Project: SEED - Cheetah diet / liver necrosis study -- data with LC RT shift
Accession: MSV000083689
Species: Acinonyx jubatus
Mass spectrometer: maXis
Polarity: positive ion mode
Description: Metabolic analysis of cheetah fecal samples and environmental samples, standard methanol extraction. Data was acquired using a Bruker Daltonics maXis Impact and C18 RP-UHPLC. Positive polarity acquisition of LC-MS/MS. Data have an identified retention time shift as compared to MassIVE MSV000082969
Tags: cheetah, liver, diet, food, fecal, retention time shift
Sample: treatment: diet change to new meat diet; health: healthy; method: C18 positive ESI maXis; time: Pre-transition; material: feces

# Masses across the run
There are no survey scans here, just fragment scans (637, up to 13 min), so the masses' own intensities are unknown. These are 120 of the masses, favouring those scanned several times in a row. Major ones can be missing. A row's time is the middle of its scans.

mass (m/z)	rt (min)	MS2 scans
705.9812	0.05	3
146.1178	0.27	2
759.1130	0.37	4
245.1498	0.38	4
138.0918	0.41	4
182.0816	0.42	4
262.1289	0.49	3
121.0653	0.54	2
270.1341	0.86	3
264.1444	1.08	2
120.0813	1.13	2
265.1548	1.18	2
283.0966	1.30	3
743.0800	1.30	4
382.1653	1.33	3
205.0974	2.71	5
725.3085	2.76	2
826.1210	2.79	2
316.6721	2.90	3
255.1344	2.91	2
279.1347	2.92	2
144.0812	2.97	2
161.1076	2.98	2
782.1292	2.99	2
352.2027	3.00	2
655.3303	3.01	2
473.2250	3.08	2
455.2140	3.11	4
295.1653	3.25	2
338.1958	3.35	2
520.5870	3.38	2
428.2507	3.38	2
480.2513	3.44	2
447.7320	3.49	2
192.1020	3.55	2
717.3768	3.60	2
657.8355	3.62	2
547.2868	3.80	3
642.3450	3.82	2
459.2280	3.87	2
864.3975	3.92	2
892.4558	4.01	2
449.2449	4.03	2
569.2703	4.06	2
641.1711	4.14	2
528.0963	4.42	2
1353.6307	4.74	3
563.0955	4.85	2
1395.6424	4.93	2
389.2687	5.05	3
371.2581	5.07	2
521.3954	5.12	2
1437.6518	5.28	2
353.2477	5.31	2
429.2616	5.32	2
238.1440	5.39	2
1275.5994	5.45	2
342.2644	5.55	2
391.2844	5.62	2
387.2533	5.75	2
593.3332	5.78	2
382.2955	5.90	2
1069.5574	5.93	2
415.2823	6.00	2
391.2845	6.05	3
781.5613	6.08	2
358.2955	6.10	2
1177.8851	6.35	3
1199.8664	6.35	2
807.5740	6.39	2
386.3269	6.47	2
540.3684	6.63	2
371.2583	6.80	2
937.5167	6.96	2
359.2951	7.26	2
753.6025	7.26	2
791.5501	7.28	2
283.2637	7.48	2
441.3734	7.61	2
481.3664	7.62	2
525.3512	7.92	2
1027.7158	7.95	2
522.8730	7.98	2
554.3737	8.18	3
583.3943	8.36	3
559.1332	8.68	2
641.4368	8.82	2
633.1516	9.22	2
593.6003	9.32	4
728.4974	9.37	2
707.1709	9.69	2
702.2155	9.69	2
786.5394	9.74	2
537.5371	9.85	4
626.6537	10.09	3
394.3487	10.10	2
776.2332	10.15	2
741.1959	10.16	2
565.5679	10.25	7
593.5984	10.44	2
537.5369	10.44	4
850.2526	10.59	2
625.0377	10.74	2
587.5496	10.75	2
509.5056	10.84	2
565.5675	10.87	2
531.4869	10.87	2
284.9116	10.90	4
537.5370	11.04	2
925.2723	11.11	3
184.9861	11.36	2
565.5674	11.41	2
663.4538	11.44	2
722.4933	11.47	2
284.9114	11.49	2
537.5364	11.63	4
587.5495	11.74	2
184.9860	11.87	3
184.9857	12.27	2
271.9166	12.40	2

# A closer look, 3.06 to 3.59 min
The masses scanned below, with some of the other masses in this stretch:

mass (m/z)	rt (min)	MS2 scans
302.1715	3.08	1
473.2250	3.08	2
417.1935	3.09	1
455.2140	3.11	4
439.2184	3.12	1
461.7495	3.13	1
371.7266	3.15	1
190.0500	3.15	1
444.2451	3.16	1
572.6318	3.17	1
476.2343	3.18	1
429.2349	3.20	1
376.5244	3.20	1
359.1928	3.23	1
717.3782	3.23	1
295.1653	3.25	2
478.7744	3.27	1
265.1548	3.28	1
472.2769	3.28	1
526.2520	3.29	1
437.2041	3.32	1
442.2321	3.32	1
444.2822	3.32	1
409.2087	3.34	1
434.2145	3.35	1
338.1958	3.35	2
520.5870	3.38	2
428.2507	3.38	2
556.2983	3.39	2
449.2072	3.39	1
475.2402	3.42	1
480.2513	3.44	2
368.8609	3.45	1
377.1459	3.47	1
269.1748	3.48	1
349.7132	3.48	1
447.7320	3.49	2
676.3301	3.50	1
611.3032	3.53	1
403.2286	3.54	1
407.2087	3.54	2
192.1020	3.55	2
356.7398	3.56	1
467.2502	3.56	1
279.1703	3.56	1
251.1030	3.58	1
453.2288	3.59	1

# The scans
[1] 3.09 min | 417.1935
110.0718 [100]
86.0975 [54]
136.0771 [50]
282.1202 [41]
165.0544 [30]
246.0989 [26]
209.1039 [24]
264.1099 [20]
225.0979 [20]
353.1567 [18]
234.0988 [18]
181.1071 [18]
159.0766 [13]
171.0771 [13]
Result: Small ions: 171.0771 C7H11N2O3+, 159.0766 C6H11N2O3+, 86.0975 C5H12N+.

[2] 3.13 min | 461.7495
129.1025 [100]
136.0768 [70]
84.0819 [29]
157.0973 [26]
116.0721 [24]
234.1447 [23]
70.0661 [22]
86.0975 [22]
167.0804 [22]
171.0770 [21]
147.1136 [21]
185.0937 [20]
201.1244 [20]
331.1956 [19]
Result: Small ions: 171.0770 C7H11N2O3+, 147.1136 C6H15N2O2+, 136.0768 C8H10NO+, 86.0975 C5H12N+, 70.0661 C4H8N+.

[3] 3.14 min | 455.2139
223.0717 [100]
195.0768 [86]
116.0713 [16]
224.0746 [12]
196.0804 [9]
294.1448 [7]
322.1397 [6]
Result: Best ion formula, uncertain: C20H31N4O8+. This ion alone may not settle the call.
Annotated peaks:
322.1397: C15H20N3O5+ (C5H11NO3 lost)
294.1448: C14H20N3O4+ (C6H11NO4 lost)
223.0717: C10H11N2O4+
195.0768: C9H11N2O3+
116.0713: C5H10NO2+

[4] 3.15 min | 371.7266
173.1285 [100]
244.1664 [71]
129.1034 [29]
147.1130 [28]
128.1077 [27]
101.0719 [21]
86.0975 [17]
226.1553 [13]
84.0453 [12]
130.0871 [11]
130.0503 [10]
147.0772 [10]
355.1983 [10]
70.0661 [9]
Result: Small ions: 147.1130 C6H15N2O2+, 147.0772 C5H11N2O3+, 130.0871 C6H12NO2+, 130.0503 C5H8NO3+, 129.1034 C6H13N2O+, 128.1077 C7H14NO+, 101.0719 C4H9N2O+, 84.0453 C4H6NO+, 70.0661 C4H8N+.

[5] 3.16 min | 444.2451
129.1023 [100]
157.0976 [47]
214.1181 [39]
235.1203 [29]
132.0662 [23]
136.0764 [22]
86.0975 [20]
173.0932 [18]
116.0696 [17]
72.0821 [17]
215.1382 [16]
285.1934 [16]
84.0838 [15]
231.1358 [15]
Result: Ion C19H34N5O7+, likely [M+H]+ of C19H33N5O7; structure open.
Annotated peaks:
285.1934: C13H25N4O3+ (C6H9NO4 lost)
235.1203: C11H15N4O2+
231.1358: C10H19N2O4+
173.0932: C7H13N2O3+
157.0976: C7H13N2O2+
136.0764: C8H10NO+
132.0662: C5H10NO3+
129.1023: C6H13N2O+
86.0975: C5H12N+
Ranked candidates for C19H33N5O7 [M+H]+:
CC(C)C(NC(=O)CN)C(=O)NCC(=O)NC(C(=O)N1CC(O)CC1C(=O)O)C(C)C (in silico) (0.15)
something else (0.85)

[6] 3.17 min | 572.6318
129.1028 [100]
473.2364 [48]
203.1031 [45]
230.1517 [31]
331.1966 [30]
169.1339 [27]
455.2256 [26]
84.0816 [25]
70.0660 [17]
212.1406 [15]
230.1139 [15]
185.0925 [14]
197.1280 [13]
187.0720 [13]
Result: Small ions: 129.1028 C6H13N2O+, 84.0816 C5H10N+, 70.0660 C4H8N+.

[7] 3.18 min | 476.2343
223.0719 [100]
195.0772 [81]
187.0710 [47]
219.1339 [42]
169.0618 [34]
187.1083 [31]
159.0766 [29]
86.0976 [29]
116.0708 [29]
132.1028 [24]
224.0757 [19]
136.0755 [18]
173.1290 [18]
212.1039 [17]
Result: Ion C19H34N5O9+, likely [M+H]+ of C19H33N5O9; structure open.
Annotated peaks:
223.0719: C10H11N2O4+
219.1339: C9H19N2O4+
212.1039: C9H14N3O3+
195.0772: C9H11N2O3+
187.1083: C8H15N2O3+
187.0710: C5H9N5O3+•
173.1290: C8H17N2O2+
169.0618: C7H9N2O3+
159.0766: C6H11N2O3+
136.0755: C8H10NO+
132.1028: C6H14NO2+
116.0708: C5H10NO2+
86.0976: C5H12N+

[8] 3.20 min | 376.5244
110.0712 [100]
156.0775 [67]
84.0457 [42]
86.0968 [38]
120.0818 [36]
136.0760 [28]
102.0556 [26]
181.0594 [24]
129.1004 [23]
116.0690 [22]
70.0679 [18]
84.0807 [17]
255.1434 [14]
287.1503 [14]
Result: Small ions: 136.0760 C8H10NO+, 120.0818 C8H10N+, 110.0712 C5H8N3+, 102.0556 C4H8NO2+, 86.0968 C5H12N+, 84.0807 C5H10N+.

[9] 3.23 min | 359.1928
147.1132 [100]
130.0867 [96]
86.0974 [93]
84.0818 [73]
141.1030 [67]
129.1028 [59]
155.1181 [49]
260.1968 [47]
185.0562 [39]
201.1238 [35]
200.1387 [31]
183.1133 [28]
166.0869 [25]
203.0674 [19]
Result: Ion C15H27N4O6+, likely [M+H]+ of C15H26N4O6; structure open. This scan alone may not settle the call.
Annotated peaks:
260.1968: C12H26N3O3+ (C3HNO3 lost)
203.0674: C7H11N2O5+ (C8H16N2O lost)
201.1238: C9H17N2O3+ (C6H10N2O3 lost)
185.0562: C7H9N2O4+ (C8H18N2O2 lost)
183.1133: C9H15N2O2+ (C6H12N2O4 lost)
166.0869: C9H12NO2+ (C6H15N3O4 lost)
155.1181: C8H15N2O+
147.1132: C6H15N2O2+
141.1030: C7H13N2O+
130.0867: C6H12NO2+
129.1028: C6H13N2O+
86.0974: C5H12N+
84.0818: C5H10N+

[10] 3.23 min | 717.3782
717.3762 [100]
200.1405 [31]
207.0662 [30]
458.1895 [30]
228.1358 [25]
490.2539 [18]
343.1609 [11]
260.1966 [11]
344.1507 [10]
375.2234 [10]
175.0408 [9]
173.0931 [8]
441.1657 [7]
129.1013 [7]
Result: Appears at about the same time as scan 9, and together they fit one molecule, C15H26N4O6, as [M+H]+ there and [2M+H]+ here. The ion is then C30H53N8O12+.
Annotated peaks:
717.3762: C30H53N8O12+ precursor
458.1895: C18H28N5O9+
441.1657: C20H27NO10+•
228.1358: C10H18N3O3+
207.0662: C11H11O4+
200.1405: C9H18N3O2+
173.0931: C7H13N2O3+

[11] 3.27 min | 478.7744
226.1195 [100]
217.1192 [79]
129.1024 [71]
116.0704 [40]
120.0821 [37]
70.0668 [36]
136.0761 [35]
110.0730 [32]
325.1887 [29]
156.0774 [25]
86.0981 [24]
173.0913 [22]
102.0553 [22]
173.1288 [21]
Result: Small ions: 156.0774 C6H10N3O2+, 136.0761 C8H10NO+, 116.0704 C5H10NO2+, 102.0553 C4H8NO2+.

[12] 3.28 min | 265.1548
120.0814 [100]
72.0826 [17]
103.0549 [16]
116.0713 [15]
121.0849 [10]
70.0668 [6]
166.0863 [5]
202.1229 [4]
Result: Likely Phenylalanylvaline, CC(C)C(NC(=O)C(N)Cc1ccccc1)C(=O)O or a close isomer (C14H20N2O3, [M+H]+).
Annotated peaks:
202.1229: C13H16NO+ (CH5NO2 lost)
166.0863: C9H12NO2+ (C5H9NO lost)
120.0814: C8H10N+ (C6H11NO3 lost)
116.0713: C5H10NO2+ (C9H11NO lost)
103.0549: C8H7+ (C6H14N2O3 lost)

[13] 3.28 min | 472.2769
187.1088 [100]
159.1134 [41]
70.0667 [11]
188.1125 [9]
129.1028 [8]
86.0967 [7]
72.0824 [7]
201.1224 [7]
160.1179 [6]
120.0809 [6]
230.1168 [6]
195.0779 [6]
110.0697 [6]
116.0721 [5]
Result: Best ion formula, uncertain: C21H38N5O7+.
Annotated peaks:
195.0779: C9H11N2O3+
187.1088: C8H15N2O3+
159.1134: C7H15N2O2+
129.1028: C6H13N2O+
120.0809: C8H10N+
86.0967: C5H12N+

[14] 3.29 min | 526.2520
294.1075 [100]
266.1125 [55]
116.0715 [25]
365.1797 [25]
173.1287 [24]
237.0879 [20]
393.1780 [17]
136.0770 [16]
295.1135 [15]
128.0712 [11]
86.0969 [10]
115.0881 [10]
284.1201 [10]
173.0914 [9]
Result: Small ions: 128.0712 C6H10NO2+, 116.0715 C5H10NO2+, 86.0969 C5H12N+. Tentative formulas, best first: C29H34F2N3O4+, score 0.09.

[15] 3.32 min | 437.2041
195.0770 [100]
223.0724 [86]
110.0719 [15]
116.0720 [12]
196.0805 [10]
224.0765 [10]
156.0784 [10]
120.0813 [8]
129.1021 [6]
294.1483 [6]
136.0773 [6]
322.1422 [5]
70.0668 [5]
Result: Best ion formula, uncertain: C20H29N4O7+.
Annotated peaks:
223.0724: C10H11N2O4+
195.0770: C9H11N2O3+
129.1021: C6H13N2O+
120.0813: C8H10N+
116.0720: C5H10NO2+
110.0719: C5H8N3+

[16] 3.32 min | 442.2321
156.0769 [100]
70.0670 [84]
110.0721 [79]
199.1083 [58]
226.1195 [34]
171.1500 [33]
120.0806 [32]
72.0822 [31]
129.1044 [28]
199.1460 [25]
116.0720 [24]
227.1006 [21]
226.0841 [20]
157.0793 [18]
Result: Small ions: 171.1500 C9H19N2O+, 156.0769 C6H10N3O2+, 120.0806 C8H10N+.

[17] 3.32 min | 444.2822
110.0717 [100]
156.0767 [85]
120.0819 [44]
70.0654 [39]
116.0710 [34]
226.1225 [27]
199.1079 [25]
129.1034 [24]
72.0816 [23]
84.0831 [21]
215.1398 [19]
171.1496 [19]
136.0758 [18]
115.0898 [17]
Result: Best ion formula, uncertain: C20H38N5O6+. This ion alone may not settle the call.
Annotated peaks:
226.1225: C15H16NO+
215.1398: C10H19N2O3+
199.1079: C9H15N2O3+
171.1496: C9H19N2O+
156.0767: C6H10N3O2+
136.0758: C8H10NO+
129.1034: C6H13N2O+
120.0819: C8H10N+
116.0710: C5H10NO2+
110.0717: C5H8N3+
72.0816: C4H10N+
70.0654: C4H8N+

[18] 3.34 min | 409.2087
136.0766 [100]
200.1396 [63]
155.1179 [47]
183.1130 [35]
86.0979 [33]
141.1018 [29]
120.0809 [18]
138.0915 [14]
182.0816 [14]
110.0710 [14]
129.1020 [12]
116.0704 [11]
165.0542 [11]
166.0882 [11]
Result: [M+H]+ of C19H28N4O6; a weak lead is Asn-Leu-Tyr, CC(C)CC(NC(=O)C(N)CC(N)=O)C(=O)NC(Cc1ccc(O)cc1)C(=O)O or something close to it. Class: Polypeptides.
Annotated peaks:
200.1396: C9H18N3O2+
183.1130: C9H15N2O2+
182.0816: C9H12NO3+
165.0542: C7H7N3O2+•
155.1179: C8H15N2O+
141.1018: C7H13N2O+
138.0915: C8H12NO+
136.0766: C8H10NO+
129.1020: C6H13N2O+
120.0809: C8H10N+
116.0704: C5H10NO2+
110.0710: C5H8N3+
Ranked candidates for C19H28N4O6 [M+H]+:
Asn-Leu-Tyr, CC(C)CC(NC(=O)C(N)CC(N)=O)C(=O)NC(Cc1ccc(O)cc1)C(=O)O (0.42)
Asn-Ile-Tyr, CCC(C)C(NC(=O)C(N)CC(N)=O)C(=O)NC(Cc1ccc(O)cc1)C(=O)O (0.10)
something else (0.48)

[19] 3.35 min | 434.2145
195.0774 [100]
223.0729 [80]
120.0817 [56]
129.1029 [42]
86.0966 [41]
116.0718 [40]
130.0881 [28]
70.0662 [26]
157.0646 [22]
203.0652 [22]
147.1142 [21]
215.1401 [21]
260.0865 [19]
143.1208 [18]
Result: Small ions: 129.1029 C6H13N2O+, 120.0817 C8H10N+, 86.0966 C5H12N+.

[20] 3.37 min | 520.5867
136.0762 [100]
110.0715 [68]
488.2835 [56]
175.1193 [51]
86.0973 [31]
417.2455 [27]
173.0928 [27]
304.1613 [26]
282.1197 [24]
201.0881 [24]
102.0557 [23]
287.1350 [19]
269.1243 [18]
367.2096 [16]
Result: Small ions: 173.0928 C7H13N2O3+, 136.0762 C8H10NO+, 110.0715 C5H8N3+, 102.0557 C4H8NO2+, 86.0973 C5H12N+.

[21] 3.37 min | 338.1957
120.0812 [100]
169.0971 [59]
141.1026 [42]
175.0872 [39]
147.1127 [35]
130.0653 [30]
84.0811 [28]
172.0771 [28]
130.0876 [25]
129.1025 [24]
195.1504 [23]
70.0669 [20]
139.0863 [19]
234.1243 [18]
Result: Small ions: 147.1127 C6H15N2O2+, 141.1026 C7H13N2O+, 130.0653 C9H8N+, 120.0812 C8H10N+, 84.0811 C5H10N+.

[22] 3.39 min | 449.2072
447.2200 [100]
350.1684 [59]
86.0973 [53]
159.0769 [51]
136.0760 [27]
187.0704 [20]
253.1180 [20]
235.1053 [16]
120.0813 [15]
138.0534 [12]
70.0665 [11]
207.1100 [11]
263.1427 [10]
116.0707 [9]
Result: Ion C18H33N4O7S+, likely [M+H]+ of C18H32N4O7S; structure open. This scan alone may not settle the call.
Annotated peaks:
263.1427: C11H23N2O3S+ (C7H10N2O4 lost)
253.1180: C12H17N2O4+ (C6H16N2O3S lost)
235.1053: C7H15N4O5+
207.1100: C6H15N4O4+
159.0769: C6H11N2O3+
136.0760: C8H10NO+
120.0813: C8H10N+
116.0707: C5H10NO2+
86.0973: C5H12N+

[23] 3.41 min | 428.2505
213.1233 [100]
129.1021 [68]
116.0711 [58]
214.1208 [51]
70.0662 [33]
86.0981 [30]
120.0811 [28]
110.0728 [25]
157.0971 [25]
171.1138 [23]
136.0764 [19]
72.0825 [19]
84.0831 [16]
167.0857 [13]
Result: Best ion formula, uncertain: C19H34N5O6+.
Annotated peaks:
213.1233: C10H17N2O3+
171.1138: C8H15N2O2+
167.0857: C13H11+
157.0971: C7H13N2O2+
136.0764: C8H10NO+
129.1021: C6H13N2O+
120.0811: C8H10N+
116.0711: C5H10NO2+
70.0662: C4H8N+
Ranked candidates for C19H33N5O6 [M+H]+:
NCCCCC(N)C(=O)NC(CO)C(=O)N1CCCC1C(=O)N1CCCC1C(=O)O (0.23)
CC(C)C(NC(=O)CN)C(=O)NCC(=O)NC(C(=O)N1CCCC1C(=O)O)C(C)C (0.10)
something else (0.67)

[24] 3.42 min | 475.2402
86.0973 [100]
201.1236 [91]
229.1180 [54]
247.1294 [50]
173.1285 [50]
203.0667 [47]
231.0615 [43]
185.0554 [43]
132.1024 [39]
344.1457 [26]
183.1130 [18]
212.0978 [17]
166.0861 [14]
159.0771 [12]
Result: Best ion formula, uncertain: C20H35N4O9+.
Annotated peaks:
344.1457: C14H22N3O7+ (C6H13NO2 lost)
247.1294: C10H19N2O5+
231.0615: C8H11N2O6+
229.1180: C10H17N2O4+
203.0667: C7H11N2O5+
201.1236: C9H17N2O3+
185.0554: C7H9N2O4+
183.1130: C9H15N2O2+
173.1285: C8H17N2O2+
166.0861: C9H12NO2+
159.0771: C6H11N2O3+
132.1024: C6H14NO2+
86.0973: C5H12N+
Ranked candidates for C20H34N4O9 [M+H]+:
CC(C)CC(N)C(=O)NC(CC(=O)O)C(=O)NC(CC(=O)O)C(=O)NC(CC(C)C)C(=O)O (in silico) (0.04)
CCC(C)C(N)C(=O)NC(CC(=O)O)C(=O)NC(CC(=O)O)C(=O)NC(CC(C)C)C(=O)O (in silico) (0.03)
CCC(C)C(N)C(=O)NC(CC(=O)O)C(=O)NC(CC(=O)O)C(=O)NC(C(=O)O)C(C)CC (in silico) (0.03)
something else (0.90)

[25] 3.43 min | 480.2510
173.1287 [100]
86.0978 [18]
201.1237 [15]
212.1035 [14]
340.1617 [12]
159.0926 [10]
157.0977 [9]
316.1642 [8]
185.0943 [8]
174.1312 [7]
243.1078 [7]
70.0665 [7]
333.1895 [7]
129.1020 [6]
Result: Small ions: 159.0926 C10H11N2+, 157.0977 C7H13N2O2+.

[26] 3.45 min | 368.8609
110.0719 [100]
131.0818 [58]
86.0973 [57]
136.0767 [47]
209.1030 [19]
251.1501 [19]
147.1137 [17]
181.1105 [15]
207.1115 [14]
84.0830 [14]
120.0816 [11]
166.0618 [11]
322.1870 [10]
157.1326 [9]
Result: Small ions: 147.1137 C6H15N2O2+, 136.0767 C8H10NO+, 131.0818 C5H11N2O2+, 120.0816 C8H10N+, 86.0973 C5H12N+.

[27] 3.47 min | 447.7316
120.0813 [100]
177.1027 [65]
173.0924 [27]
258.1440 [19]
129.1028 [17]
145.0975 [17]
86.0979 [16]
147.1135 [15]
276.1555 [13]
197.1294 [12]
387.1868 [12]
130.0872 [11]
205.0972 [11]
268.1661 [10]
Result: Small ions: 173.0924 C7H13N2O3+, 147.1135 C6H15N2O2+, 145.0975 C6H13N2O2+, 130.0872 C6H12NO2+, 129.1028 C6H13N2O+, 120.0813 C8H10N+.

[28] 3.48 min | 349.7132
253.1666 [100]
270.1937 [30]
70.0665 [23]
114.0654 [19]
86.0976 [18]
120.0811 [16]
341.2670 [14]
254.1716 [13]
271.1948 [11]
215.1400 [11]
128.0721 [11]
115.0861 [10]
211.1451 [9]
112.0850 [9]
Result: Small ions: 120.0811 C8H10N+.

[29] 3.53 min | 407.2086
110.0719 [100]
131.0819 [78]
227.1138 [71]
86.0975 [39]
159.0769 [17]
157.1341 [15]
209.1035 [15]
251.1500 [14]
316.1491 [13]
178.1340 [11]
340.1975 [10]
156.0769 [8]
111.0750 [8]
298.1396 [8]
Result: Small ions: 159.0769 C6H11N2O3+, 157.1341 C8H17N2O+, 156.0769 C6H10N3O2+, 131.0819 C5H11N2O2+, 86.0975 C5H12N+. Tentative formulas, best first: C23H27N4O3+, score 0.19.

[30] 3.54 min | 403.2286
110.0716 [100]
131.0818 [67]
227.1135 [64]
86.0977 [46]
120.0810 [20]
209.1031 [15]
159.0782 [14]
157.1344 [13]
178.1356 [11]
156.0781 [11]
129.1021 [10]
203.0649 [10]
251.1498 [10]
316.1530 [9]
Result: Small ions: 157.1344 C8H17N2O+, 131.0818 C5H11N2O2+, 120.0810 C8H10N+, 110.0716 C5H8N3+.

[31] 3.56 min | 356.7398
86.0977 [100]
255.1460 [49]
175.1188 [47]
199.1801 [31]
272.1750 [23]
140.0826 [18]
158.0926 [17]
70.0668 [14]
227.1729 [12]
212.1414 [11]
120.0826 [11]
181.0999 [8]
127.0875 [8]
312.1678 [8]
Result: Small ions: 127.0875 C6H11N2O+.

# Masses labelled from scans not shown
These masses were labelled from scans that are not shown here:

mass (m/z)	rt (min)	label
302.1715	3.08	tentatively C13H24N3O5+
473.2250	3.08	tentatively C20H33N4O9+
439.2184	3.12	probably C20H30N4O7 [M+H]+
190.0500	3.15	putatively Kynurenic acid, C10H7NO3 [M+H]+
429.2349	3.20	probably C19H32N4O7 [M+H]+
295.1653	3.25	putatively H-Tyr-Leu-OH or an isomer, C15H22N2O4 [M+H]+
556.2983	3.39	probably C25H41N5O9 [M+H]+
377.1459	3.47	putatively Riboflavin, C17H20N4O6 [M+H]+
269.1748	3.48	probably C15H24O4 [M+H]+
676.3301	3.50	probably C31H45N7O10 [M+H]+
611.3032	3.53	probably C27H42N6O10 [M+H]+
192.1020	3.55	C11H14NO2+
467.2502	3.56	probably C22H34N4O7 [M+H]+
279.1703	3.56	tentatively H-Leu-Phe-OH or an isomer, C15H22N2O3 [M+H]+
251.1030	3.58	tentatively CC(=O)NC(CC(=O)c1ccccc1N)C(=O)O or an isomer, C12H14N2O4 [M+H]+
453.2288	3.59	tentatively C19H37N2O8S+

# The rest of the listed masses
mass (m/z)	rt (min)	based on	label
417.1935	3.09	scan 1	unlabelled
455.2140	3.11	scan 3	tentatively C20H31N4O8+
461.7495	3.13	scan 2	unlabelled
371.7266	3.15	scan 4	unlabelled
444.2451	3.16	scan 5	probably C19H33N5O7 [M+H]+
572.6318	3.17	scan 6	unlabelled
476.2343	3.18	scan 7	probably C19H33N5O9 [M+H]+
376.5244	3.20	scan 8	unlabelled
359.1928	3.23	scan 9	probably C15H26N4O6 [M+H]+
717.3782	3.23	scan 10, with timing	probably [2M+H]+ of the molecule that gives 359.1928 (C15H26N4O6)
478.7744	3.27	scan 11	unlabelled
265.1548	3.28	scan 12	likely Phenylalanylvaline or an isomer, C14H20N2O3 [M+H]+
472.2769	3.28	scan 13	tentatively C21H38N5O7+
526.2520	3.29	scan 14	unlabelled
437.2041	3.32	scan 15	tentatively C20H29N4O7+
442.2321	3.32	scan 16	unlabelled
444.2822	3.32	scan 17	tentatively C20H38N5O6+
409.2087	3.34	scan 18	tentatively Asn-Leu-Tyr or an isomer, C19H28N4O6 [M+H]+
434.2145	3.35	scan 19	unlabelled
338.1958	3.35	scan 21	unlabelled
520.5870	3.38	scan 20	unlabelled
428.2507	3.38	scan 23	tentatively C19H34N5O6+
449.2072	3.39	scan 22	probably C18H32N4O7S [M+H]+
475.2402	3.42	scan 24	tentatively C20H35N4O9+
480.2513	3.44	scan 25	unlabelled
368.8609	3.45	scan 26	unlabelled
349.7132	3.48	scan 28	unlabelled
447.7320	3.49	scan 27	unlabelled
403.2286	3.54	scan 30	unlabelled
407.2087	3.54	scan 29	unlabelled
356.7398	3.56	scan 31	unlabelled

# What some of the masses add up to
- At 3.23 min, 2 masses probably come from one molecule, C15H26N4O6: 359.1928 [M+H]+ and 717.3782 [2M+H]+.